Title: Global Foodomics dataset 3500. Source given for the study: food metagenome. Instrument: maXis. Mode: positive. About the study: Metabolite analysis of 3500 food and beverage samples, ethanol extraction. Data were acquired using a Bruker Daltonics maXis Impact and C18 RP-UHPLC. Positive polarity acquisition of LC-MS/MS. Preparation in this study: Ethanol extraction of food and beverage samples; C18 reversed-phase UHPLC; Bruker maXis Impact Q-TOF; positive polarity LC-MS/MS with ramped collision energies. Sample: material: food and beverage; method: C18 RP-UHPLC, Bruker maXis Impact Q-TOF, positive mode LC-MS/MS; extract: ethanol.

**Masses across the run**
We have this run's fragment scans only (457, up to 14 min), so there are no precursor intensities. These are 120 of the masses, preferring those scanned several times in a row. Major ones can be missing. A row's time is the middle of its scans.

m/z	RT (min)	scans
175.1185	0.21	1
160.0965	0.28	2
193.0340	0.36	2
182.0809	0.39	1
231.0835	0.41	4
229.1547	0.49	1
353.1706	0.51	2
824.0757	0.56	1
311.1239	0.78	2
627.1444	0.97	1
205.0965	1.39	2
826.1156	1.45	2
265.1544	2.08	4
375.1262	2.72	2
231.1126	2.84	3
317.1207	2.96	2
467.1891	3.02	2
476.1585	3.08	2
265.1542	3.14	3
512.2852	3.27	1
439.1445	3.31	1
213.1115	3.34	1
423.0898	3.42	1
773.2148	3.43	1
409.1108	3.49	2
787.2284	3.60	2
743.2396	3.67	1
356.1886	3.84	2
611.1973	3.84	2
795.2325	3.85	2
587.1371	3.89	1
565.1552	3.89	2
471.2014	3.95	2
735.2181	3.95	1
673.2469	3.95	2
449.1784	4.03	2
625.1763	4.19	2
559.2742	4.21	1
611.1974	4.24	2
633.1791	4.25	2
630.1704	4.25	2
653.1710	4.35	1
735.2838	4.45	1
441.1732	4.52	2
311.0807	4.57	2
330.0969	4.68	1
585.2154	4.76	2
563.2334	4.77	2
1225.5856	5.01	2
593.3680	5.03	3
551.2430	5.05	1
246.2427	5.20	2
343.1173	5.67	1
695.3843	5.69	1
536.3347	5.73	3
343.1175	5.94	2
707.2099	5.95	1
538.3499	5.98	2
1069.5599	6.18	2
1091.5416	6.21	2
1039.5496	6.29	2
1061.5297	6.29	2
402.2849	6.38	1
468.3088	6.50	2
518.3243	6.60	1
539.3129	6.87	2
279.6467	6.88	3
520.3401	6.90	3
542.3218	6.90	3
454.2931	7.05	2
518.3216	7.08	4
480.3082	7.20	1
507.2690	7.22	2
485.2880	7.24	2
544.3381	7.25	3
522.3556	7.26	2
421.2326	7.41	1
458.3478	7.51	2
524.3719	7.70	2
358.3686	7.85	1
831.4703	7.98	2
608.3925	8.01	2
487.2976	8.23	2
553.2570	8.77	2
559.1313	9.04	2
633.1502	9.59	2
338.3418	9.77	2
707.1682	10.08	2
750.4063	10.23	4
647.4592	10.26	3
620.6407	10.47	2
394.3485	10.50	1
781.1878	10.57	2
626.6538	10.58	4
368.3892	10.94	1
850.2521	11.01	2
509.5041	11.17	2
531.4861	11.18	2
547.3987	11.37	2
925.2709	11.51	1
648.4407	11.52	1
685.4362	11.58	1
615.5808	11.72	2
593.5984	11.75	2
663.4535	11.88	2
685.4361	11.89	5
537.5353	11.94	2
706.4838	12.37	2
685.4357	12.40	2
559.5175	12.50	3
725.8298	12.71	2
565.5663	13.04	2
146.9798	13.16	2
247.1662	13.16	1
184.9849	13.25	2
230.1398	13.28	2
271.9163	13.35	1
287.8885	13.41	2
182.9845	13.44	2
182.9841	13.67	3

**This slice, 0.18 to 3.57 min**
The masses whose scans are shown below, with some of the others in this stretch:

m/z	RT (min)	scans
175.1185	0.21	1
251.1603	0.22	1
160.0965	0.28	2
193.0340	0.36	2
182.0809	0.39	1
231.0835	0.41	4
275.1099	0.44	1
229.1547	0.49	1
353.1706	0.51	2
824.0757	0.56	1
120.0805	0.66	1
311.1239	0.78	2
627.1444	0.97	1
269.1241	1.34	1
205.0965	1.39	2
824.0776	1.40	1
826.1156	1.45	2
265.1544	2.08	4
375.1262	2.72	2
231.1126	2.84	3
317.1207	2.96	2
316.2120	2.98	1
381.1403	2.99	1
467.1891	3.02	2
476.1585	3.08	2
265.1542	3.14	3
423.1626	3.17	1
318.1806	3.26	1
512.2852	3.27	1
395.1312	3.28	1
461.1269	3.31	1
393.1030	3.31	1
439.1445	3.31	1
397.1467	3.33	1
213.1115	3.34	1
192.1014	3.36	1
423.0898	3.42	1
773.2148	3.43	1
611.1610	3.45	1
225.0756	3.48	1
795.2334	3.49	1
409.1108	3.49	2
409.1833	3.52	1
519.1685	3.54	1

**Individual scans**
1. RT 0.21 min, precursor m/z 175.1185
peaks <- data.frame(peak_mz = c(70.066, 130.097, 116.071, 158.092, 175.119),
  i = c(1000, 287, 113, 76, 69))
[M+H]+ of C6H14N4O2, probably Arginine, NC(N)=NCCCC(N)C(=O)O. Estimated probability 0.85. Likely class: Carboxylic acids and derivatives.
Candidates for C6H14N4O2 [M+H]+, with the chance of each:
- Arginine, NC(N)=NCCCC(N)C(=O)O, p=85%
- other, p=15%
Annotated peaks:
- 175.119 C6H15N4O2+ precursor
- 158.092 C6H12N3O2+ (NH3 lost)
- 130.097 C5H12N3O+ (CH3NO lost)
- 116.071 C5H10NO2+ from *CCCC(N)C(=O)O
- 70.066 C4H8N+ (C2H7N3O2 lost)

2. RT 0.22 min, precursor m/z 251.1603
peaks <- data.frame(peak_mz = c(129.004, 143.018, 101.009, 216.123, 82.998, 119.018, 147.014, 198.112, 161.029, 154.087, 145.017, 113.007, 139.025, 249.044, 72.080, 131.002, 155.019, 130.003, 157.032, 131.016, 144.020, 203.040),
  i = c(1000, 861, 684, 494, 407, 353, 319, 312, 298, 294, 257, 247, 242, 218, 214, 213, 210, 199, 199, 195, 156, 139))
Ion formula C10H23N2O5+; adduct and structure open. A better scan would help confirm this. Much of the strong signal is not assigned to this ion.

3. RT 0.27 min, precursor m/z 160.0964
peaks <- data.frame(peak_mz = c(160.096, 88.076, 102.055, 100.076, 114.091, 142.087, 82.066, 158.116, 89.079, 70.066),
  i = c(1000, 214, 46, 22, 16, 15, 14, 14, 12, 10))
C7H14NO3+; most likely C7H13NO3 as [M+H]+. No structure assigned. Estimated probability 0.84.
Annotated peaks:
- 160.096 C7H14NO3+ precursor
- 114.091 C6H12NO+ (CH2O2 lost)
- 102.055 C4H8NO2+ (C3H6O lost)
- 100.076 C5H10NO+ (C2H4O2 lost)
- 88.076 C4H10NO+ (C3H4O2 lost)
- 82.066 C5H8N+ (C2H6O3 lost)
- 70.066 C4H8N+ (C3H6O3 lost)

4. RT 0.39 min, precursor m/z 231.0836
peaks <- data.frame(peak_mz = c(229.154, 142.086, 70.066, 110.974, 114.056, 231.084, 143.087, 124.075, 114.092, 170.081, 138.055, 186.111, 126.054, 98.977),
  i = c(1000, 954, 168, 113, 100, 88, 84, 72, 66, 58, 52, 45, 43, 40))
Fragments with one fitting formula: 138.055 C7H8NO2+.

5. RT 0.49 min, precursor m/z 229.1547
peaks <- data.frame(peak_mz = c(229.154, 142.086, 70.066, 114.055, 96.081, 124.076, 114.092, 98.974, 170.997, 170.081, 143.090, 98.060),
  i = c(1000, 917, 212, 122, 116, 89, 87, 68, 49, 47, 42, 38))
Tentatively Tmap, CC(C(=O)N1CCCC1C(=O)[O-])[N+](C)(C)C (C11H21N2O3, [M]+). Estimated probability 0.67.
Candidates, with the chance of each:
- Tmap, CC(C(=O)N1CCCC1C(=O)[O-])[N+](C)(C)C as [M]+, p=67%
- C[N+](C)(C)CCC(=O)N1CCCC1C(=O)O as [M]+ (in silico), p=3%
- other, p=30%
Annotated peaks:
- 229.154 C11H21N2O3+ precursor
- 170.081 C8H12NO3+ (C3H9N lost)
- 142.086 C7H12NO2+ (C4H9NO lost)
- 124.076 C7H10NO+ (C4H11NO2 lost)
- 114.092 C6H12NO+ (C5H9NO2 lost)
- 114.055 C5H8NO2+ (C6H13NO lost)
- 98.060 C5H8NO+ (C6H13NO2 lost)
- 96.081 C6H10N+ (C5H11NO3 lost)

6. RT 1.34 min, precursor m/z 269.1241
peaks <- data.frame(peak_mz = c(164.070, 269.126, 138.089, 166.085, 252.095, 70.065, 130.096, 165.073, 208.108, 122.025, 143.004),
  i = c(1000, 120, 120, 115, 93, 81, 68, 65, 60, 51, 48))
C11H17N4O4+; most likely C11H16N4O4 as [M+H]+. No structure assigned. Estimated probability 0.93. Likely class: Carboxylic acids and derivatives.
Annotated peaks:
- 269.126 C11H17N4O4+ precursor
- 208.108 C10H14N3O2+ (CH3NO2 lost)
- 166.085 C7H10N4O+•
- 164.070 C9H10NO2+ (C2H7N3O2 lost)
- 138.089 C6H10N4+•
- 70.065 C4H8N+ (C7H9N3O4 lost)

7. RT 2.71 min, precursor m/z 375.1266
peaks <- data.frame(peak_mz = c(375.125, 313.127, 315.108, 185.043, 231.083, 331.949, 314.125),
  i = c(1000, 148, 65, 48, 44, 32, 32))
C14H24NaO10+; most likely C14H24O10 as [M+Na]+. No structure assigned. Estimated probability 0.97.
Candidates for C14H24O10 [M+Na]+, with the chance of each:
- CCOC1OC(COC(=O)CC(C)(O)CC(=O)O)C(O)C(O)C1O, p=28%
- CCOC1OC(CO)C(OC(=O)CC(C)(O)CC(=O)O)C(O)C1O, p=8%
- other, p=64%
Annotated peaks:
- 375.125 C14H24NaO10+ precursor
- 315.108 C14H19O8+
- 313.127 C13H22NaO7+ (CH2O3 lost)
- 231.083 C8H16NaO6+ (C6H8O4 lost)

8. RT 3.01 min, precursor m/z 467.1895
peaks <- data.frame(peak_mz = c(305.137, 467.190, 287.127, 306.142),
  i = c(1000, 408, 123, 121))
C21H32NaO10+; most likely C21H32O10 as [M+Na]+. No structure assigned. Estimated probability 0.98.

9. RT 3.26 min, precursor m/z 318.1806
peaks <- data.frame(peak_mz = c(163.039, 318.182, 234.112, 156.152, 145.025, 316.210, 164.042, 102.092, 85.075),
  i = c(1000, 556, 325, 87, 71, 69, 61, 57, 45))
Tentative formulas, best first: C17H24N3O3+ 0.17.

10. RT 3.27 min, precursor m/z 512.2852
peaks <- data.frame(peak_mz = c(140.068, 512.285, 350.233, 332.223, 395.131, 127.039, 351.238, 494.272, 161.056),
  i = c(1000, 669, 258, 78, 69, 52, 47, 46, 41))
Precursor loses C6H10O5 to 350.233. Fragments with one fitting formula: 127.039 C6H7O3+.

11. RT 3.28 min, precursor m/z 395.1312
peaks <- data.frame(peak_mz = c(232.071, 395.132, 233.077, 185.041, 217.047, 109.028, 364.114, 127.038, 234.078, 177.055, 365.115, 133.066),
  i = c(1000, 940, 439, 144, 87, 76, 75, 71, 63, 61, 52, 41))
C17H24O9, seen as [M+Na]+. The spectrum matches Syringin, COc1cc(C=CCO)cc(OC)c1OC1OC(CO)C(O)C(O)C1O (MSI level 2). Stereochemistry is not determined.
Annotated peaks:
- 395.132 C17H24NaO9+ precursor
- 233.077 C11H14NaO4+ (C6H10O5 lost)
- 232.071 C11H13NaO4+•
- 217.047 C10H10NaO4+ (C7H14O5 lost)
- 185.041 C6H10NaO5+

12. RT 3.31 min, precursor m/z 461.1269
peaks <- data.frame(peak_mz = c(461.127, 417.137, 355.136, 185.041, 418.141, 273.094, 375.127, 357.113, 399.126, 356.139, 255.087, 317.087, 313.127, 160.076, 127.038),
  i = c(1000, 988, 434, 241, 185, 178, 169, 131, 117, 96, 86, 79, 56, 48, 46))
C17H26NaO13+; most likely C17H26O13 as [M+Na]+. No structure assigned. Estimated probability 0.97.
Annotated peaks:
- 461.127 C17H26NaO13+ precursor
- 417.137 C16H26NaO11+ (CO2 lost)
- 399.126 C16H24NaO10+ (CH2O3 lost)
- 355.136 C15H24NaO8+ (C2H2O5 lost)
- 317.087 C13H17O9+ (C4H9NaO4 lost)
- 313.127 C15H21O7+ (C2H5NaO6 lost)
- 273.094 C10H18NaO7+ (C7H8O6 lost)
- 255.087 C12H15O6+
- 185.041 C6H10NaO5+
- 127.038 C6H7O3+

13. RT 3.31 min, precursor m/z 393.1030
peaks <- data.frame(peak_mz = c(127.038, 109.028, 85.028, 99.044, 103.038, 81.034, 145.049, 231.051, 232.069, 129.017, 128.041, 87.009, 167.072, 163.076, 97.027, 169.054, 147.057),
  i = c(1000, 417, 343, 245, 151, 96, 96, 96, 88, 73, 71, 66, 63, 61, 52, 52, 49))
Ion formula C15H21O12+; adduct and structure open. Estimated probability 0.98.
Annotated peaks:
- 145.049 C6H9O4+
- 129.017 C5H5O4+
- 127.038 C6H7O3+
- 109.028 C6H5O2+
- 103.038 C4H7O3+
- 99.044 C5H7O2+
- 85.028 C4H5O2+
- 81.034 C5H5O+

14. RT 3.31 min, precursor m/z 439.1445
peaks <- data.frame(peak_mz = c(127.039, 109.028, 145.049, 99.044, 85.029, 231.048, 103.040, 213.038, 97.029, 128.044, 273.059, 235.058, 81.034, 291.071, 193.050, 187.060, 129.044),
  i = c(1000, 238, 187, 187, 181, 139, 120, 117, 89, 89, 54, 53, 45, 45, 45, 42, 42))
Appears at about the same time as scan 12, and the two masses fit one molecule, C17H26O13, as [M+Na]+ there and [M+H]+ here. The ion is then C17H27O13+.
Annotated peaks:
- 291.071 C11H15O9+ (C6H12O4 lost)
- 273.059 C11H13O8+ (C6H14O5 lost)
- 213.038 C9H9O6+
- 193.050 C10H9O4+
- 187.060 C8H11O5+
- 145.049 C6H9O4+
- 127.039 C6H7O3+
- 109.028 C6H5O2+
- 103.040 C4H7O3+
- 99.044 C5H7O2+
- 97.029 C5H5O2+
- 85.029 C4H5O2+

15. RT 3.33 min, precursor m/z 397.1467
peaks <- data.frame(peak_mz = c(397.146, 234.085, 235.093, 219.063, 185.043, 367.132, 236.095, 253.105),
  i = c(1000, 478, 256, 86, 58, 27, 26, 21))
Tentatively Dihydrosyringin, COc1cc(CCCO)cc(OC)c1OC1OC(CO)C(O)C(O)C1O or a related isomer (C17H26O9, [M+Na]+). Estimated probability 0.54. Likely class: Organooxygen compounds.
Annotated peaks:
- 397.146 C17H26NaO9+ precursor
- 235.093 C11H16NaO4+ (C6H10O5 lost)
- 234.085 C11H15NaO4+•
- 219.063 C10H12NaO4+ (C7H14O5 lost)

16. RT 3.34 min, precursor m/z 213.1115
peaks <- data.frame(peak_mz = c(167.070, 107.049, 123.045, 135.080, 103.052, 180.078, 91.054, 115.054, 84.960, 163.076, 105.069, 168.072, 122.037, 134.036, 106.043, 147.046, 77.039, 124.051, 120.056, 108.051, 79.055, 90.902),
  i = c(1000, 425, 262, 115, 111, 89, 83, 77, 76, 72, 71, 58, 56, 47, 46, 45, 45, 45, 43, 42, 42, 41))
C11H17O4+; most likely C11H16O4 as [M+H]+. No structure assigned. Estimated probability 0.99. Likely class: Phenols.
Annotated peaks:
- 167.070 C9H11O3+ (C2H6O lost)
- 163.076 C10H11O2+
- 135.080 C9H11O+ (C2H6O3 lost)
- 115.054 C9H7+
- 107.049 C7H7O+ (C4H10O3 lost)
- 105.069 C8H9+ (C3H8O4 lost)
- 91.054 C7H7+ (C4H10O4 lost)
- 79.055 C6H7+ (C5H10O4 lost)
- 77.039 C6H5+ (C5H12O4 lost)

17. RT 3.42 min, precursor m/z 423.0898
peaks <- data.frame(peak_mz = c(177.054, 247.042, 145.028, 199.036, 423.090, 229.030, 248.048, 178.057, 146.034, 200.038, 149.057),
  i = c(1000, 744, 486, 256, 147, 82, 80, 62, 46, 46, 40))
Level 3: related to the [M+Na]+ ion of 4-Feruloylquinic acid, COc1cc(C=CC(=O)OC2C(O)CC(O)(C(=O)O)CC2O)ccc1O, with +O2 (+31.9898 Da). 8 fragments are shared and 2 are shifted. So [M+Na]+ of C17H20O11. The formula is firmer than the structure.
Annotated peaks:
- 423.090 C17H20NaO11+ precursor
- 247.042 C7H12NaO8+ (C10H8O3 lost)
- 199.036 C10H8NaO3+
- 177.054 C10H9O3+
- 149.057 C7H10NaO2+
- 145.028 C9H5O2+

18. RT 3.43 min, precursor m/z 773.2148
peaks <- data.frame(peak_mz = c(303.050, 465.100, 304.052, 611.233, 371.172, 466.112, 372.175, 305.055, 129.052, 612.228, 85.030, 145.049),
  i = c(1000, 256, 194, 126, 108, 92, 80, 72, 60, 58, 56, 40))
Tentatively CC1OC(OCC2OC(Oc3cc(O)c4c(=O)c(OC5OC(CO)C(O)C(O)C5O)c(-c5ccc(O)c(O)c5)oc4c3)C(O)C(O)C2O)C(O)C(O)C1O or a related isomer (C33H40O21, [M+H]+). Estimated probability 0.53. Likely class: Flavonoids.
Annotated peaks:
- 611.233 C29H39O14+ (C4H2O7 lost)
- 465.100 C21H21O12+
- 303.050 C15H11O7+
- 145.049 C6H9O4+

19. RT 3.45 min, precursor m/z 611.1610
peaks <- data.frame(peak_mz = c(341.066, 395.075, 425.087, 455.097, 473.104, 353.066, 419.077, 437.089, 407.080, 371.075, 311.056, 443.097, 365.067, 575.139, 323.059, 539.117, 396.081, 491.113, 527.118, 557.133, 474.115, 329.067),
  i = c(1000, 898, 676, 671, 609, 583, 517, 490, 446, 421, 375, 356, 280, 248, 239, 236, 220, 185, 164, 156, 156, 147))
Ion formula C27H31O16+; adduct and structure open.

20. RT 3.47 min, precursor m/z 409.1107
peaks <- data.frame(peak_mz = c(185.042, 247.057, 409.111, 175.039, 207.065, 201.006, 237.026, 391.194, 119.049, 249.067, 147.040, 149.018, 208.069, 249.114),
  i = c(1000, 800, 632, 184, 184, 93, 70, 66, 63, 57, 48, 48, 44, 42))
C17H22NaO10+; most likely C17H22O10 as [M+Na]+. No structure assigned. Estimated probability 0.96. Likely class: Cinnamic acids and derivatives.
Annotated peaks:
- 409.111 C17H22NaO10+ precursor
- 247.057 C11H12NaO5+ (C6H10O5 lost)
- 207.065 C11H11O4+
- 185.042 C6H10NaO5+
- 175.039 C10H7O3+
- 119.049 C8H7O+

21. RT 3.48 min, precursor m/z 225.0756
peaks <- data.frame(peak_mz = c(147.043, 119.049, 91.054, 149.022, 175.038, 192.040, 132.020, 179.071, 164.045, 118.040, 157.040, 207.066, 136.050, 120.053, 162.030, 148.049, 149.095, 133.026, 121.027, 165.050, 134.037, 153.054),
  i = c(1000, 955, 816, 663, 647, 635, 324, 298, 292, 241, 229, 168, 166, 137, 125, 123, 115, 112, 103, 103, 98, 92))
Tentatively Sinapic acid, COc1cc(C=CC(=O)O)cc(OC)c1O or a related isomer (C11H12O5, [M+H]+). Another ion of the same compound would help confirm this. Estimated probability 0.52.
Annotated peaks:
- 192.040 C10H8O4+•
- 179.071 C10H11O3+ (CH2O2 lost)
- 175.038 C10H7O3+
- 162.030 C9H6O3+•
- 153.054 C8H9O3+ (C3H4O2 lost)
- 149.022 C8H5O3+ (C3H8O2 lost)
- 147.043 C9H7O2+ (C2H6O3 lost)
- 119.049 C8H7O+ (C3H6O4 lost)
- 118.040 C8H6O+•
- 91.054 C7H7+ (C4H6O5 lost)

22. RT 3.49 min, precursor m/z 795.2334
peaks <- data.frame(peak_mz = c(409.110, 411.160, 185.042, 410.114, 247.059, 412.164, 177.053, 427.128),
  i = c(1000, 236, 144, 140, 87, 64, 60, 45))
Comes out with scan 20, and together they fit one molecule, C17H22O10, as [M+Na]+ there and [2M+Na]+ here. The ion is then C34H44NaO20+.
Annotated peaks:
- 247.059 C13H11O5+
- 185.042 C6H10NaO5+

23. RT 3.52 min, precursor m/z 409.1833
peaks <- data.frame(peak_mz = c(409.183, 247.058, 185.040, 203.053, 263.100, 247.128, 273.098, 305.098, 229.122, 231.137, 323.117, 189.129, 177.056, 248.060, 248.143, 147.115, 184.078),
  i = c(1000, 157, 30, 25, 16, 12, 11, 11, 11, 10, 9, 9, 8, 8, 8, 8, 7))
C19H30NaO8+; most likely C19H30O8 as [M+Na]+. No structure assigned. A better scan would help confirm this. Estimated probability 0.79.
Candidates for C19H30O8 [M+Na]+, with the chance of each:
- Citroside A, CC(=O)C=C=C1C(C)(C)CC(O)CC1(C)OC1OC(CO)C(O)C(O)C1O, p=8%
- CC(=O)C=C(O)C1=C(C)CC(OC2OC(CO)C(O)C(O)C2O)CC1(C)C, p=5%
- other, p=87%
Annotated peaks:
- 409.183 C19H30NaO8+ precursor
- 305.098 C14H18NaO6+ (C5H12O2 lost)
- 247.058 C11H12NaO5+ (C8H18O3 lost)
- 231.137 C15H19O2+
- 203.053 C6H12NaO6+

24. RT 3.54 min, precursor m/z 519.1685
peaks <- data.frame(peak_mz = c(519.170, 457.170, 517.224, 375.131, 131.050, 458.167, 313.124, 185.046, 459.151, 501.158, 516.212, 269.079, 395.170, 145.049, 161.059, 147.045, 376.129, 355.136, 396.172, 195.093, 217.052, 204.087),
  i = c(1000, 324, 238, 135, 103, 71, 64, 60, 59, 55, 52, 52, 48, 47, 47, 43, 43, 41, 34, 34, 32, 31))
Precursor loses H2O to 501.158.

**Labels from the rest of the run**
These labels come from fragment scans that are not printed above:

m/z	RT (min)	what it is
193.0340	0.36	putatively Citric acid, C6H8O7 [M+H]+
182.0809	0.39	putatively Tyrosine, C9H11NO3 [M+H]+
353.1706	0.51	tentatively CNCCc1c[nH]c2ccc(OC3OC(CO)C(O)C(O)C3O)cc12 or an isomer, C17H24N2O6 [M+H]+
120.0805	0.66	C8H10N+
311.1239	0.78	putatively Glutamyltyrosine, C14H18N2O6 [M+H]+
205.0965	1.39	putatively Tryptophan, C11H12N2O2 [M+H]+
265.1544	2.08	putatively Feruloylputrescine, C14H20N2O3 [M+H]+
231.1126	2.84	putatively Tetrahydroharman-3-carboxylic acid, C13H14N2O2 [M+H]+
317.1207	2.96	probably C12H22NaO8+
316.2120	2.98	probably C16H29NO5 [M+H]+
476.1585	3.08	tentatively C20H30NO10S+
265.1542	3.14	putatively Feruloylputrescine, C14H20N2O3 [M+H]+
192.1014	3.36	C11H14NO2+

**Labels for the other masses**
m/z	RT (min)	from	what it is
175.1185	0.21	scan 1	likely Arginine, C6H14N4O2 [M+H]+
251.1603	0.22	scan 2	probably C10H23N2O5+ (the spectrum may be mixed)
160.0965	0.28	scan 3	probably C7H13NO3 [M+H]+
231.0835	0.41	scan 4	unknown
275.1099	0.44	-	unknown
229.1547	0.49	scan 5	tentatively Tmap, C11H21N2O3 [M]+
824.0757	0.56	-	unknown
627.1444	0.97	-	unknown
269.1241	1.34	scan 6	probably C11H16N4O4 [M+H]+
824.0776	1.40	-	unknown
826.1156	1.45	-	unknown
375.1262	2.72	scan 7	probably C14H24O10 [M+Na]+
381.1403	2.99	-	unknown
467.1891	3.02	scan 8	probably C21H32O10 [M+Na]+
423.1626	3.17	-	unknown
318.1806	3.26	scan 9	unknown
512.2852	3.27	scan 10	unknown
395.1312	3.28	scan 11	putatively Syringin or an isomer, C17H24O9 [M+Na]+
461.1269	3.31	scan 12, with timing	probably [M+Na]+ of the molecule that gives 439.1445 (C17H26O13)
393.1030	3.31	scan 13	C15H21O12+
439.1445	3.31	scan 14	probably C17H26O13 [M+H]+
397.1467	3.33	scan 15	tentatively Dihydrosyringin or an isomer, C17H26O9 [M+Na]+
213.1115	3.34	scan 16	probably C11H16O4 [M+H]+
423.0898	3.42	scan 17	probably C17H20O11 [M+Na]+
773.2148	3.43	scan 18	tentatively CC1OC(OCC2OC(Oc3cc(O)c4c(=O)c(OC5OC(CO)C(O)C(O)C5O)c(-c5ccc(O)c(O)c5)oc4c3)C(O)C(O)C2O)C(O)C(O)C1O or an isomer, C33H40O21 [M+H]+
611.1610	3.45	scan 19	probably C27H31O16+
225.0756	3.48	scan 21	tentatively Sinapic acid or an isomer, C11H12O5 [M+H]+
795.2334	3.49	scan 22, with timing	probably [2M+Na]+ of the molecule that gives 409.1108 (C17H22O10)
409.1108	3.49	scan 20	probably C17H22O10 [M+Na]+
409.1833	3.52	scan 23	probably C19H30O8 [M+Na]+
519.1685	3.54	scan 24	unknown

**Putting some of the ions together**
- At 3.31 min, 2 masses probably come from one molecule, C17H26O13: 439.1445 [M+H]+ and 461.1269 [M+Na]+.
- At 3.49 min, 2 masses probably come from one molecule, C17H22O10: 409.1108 [M+Na]+ and 795.2334 [2M+Na]+.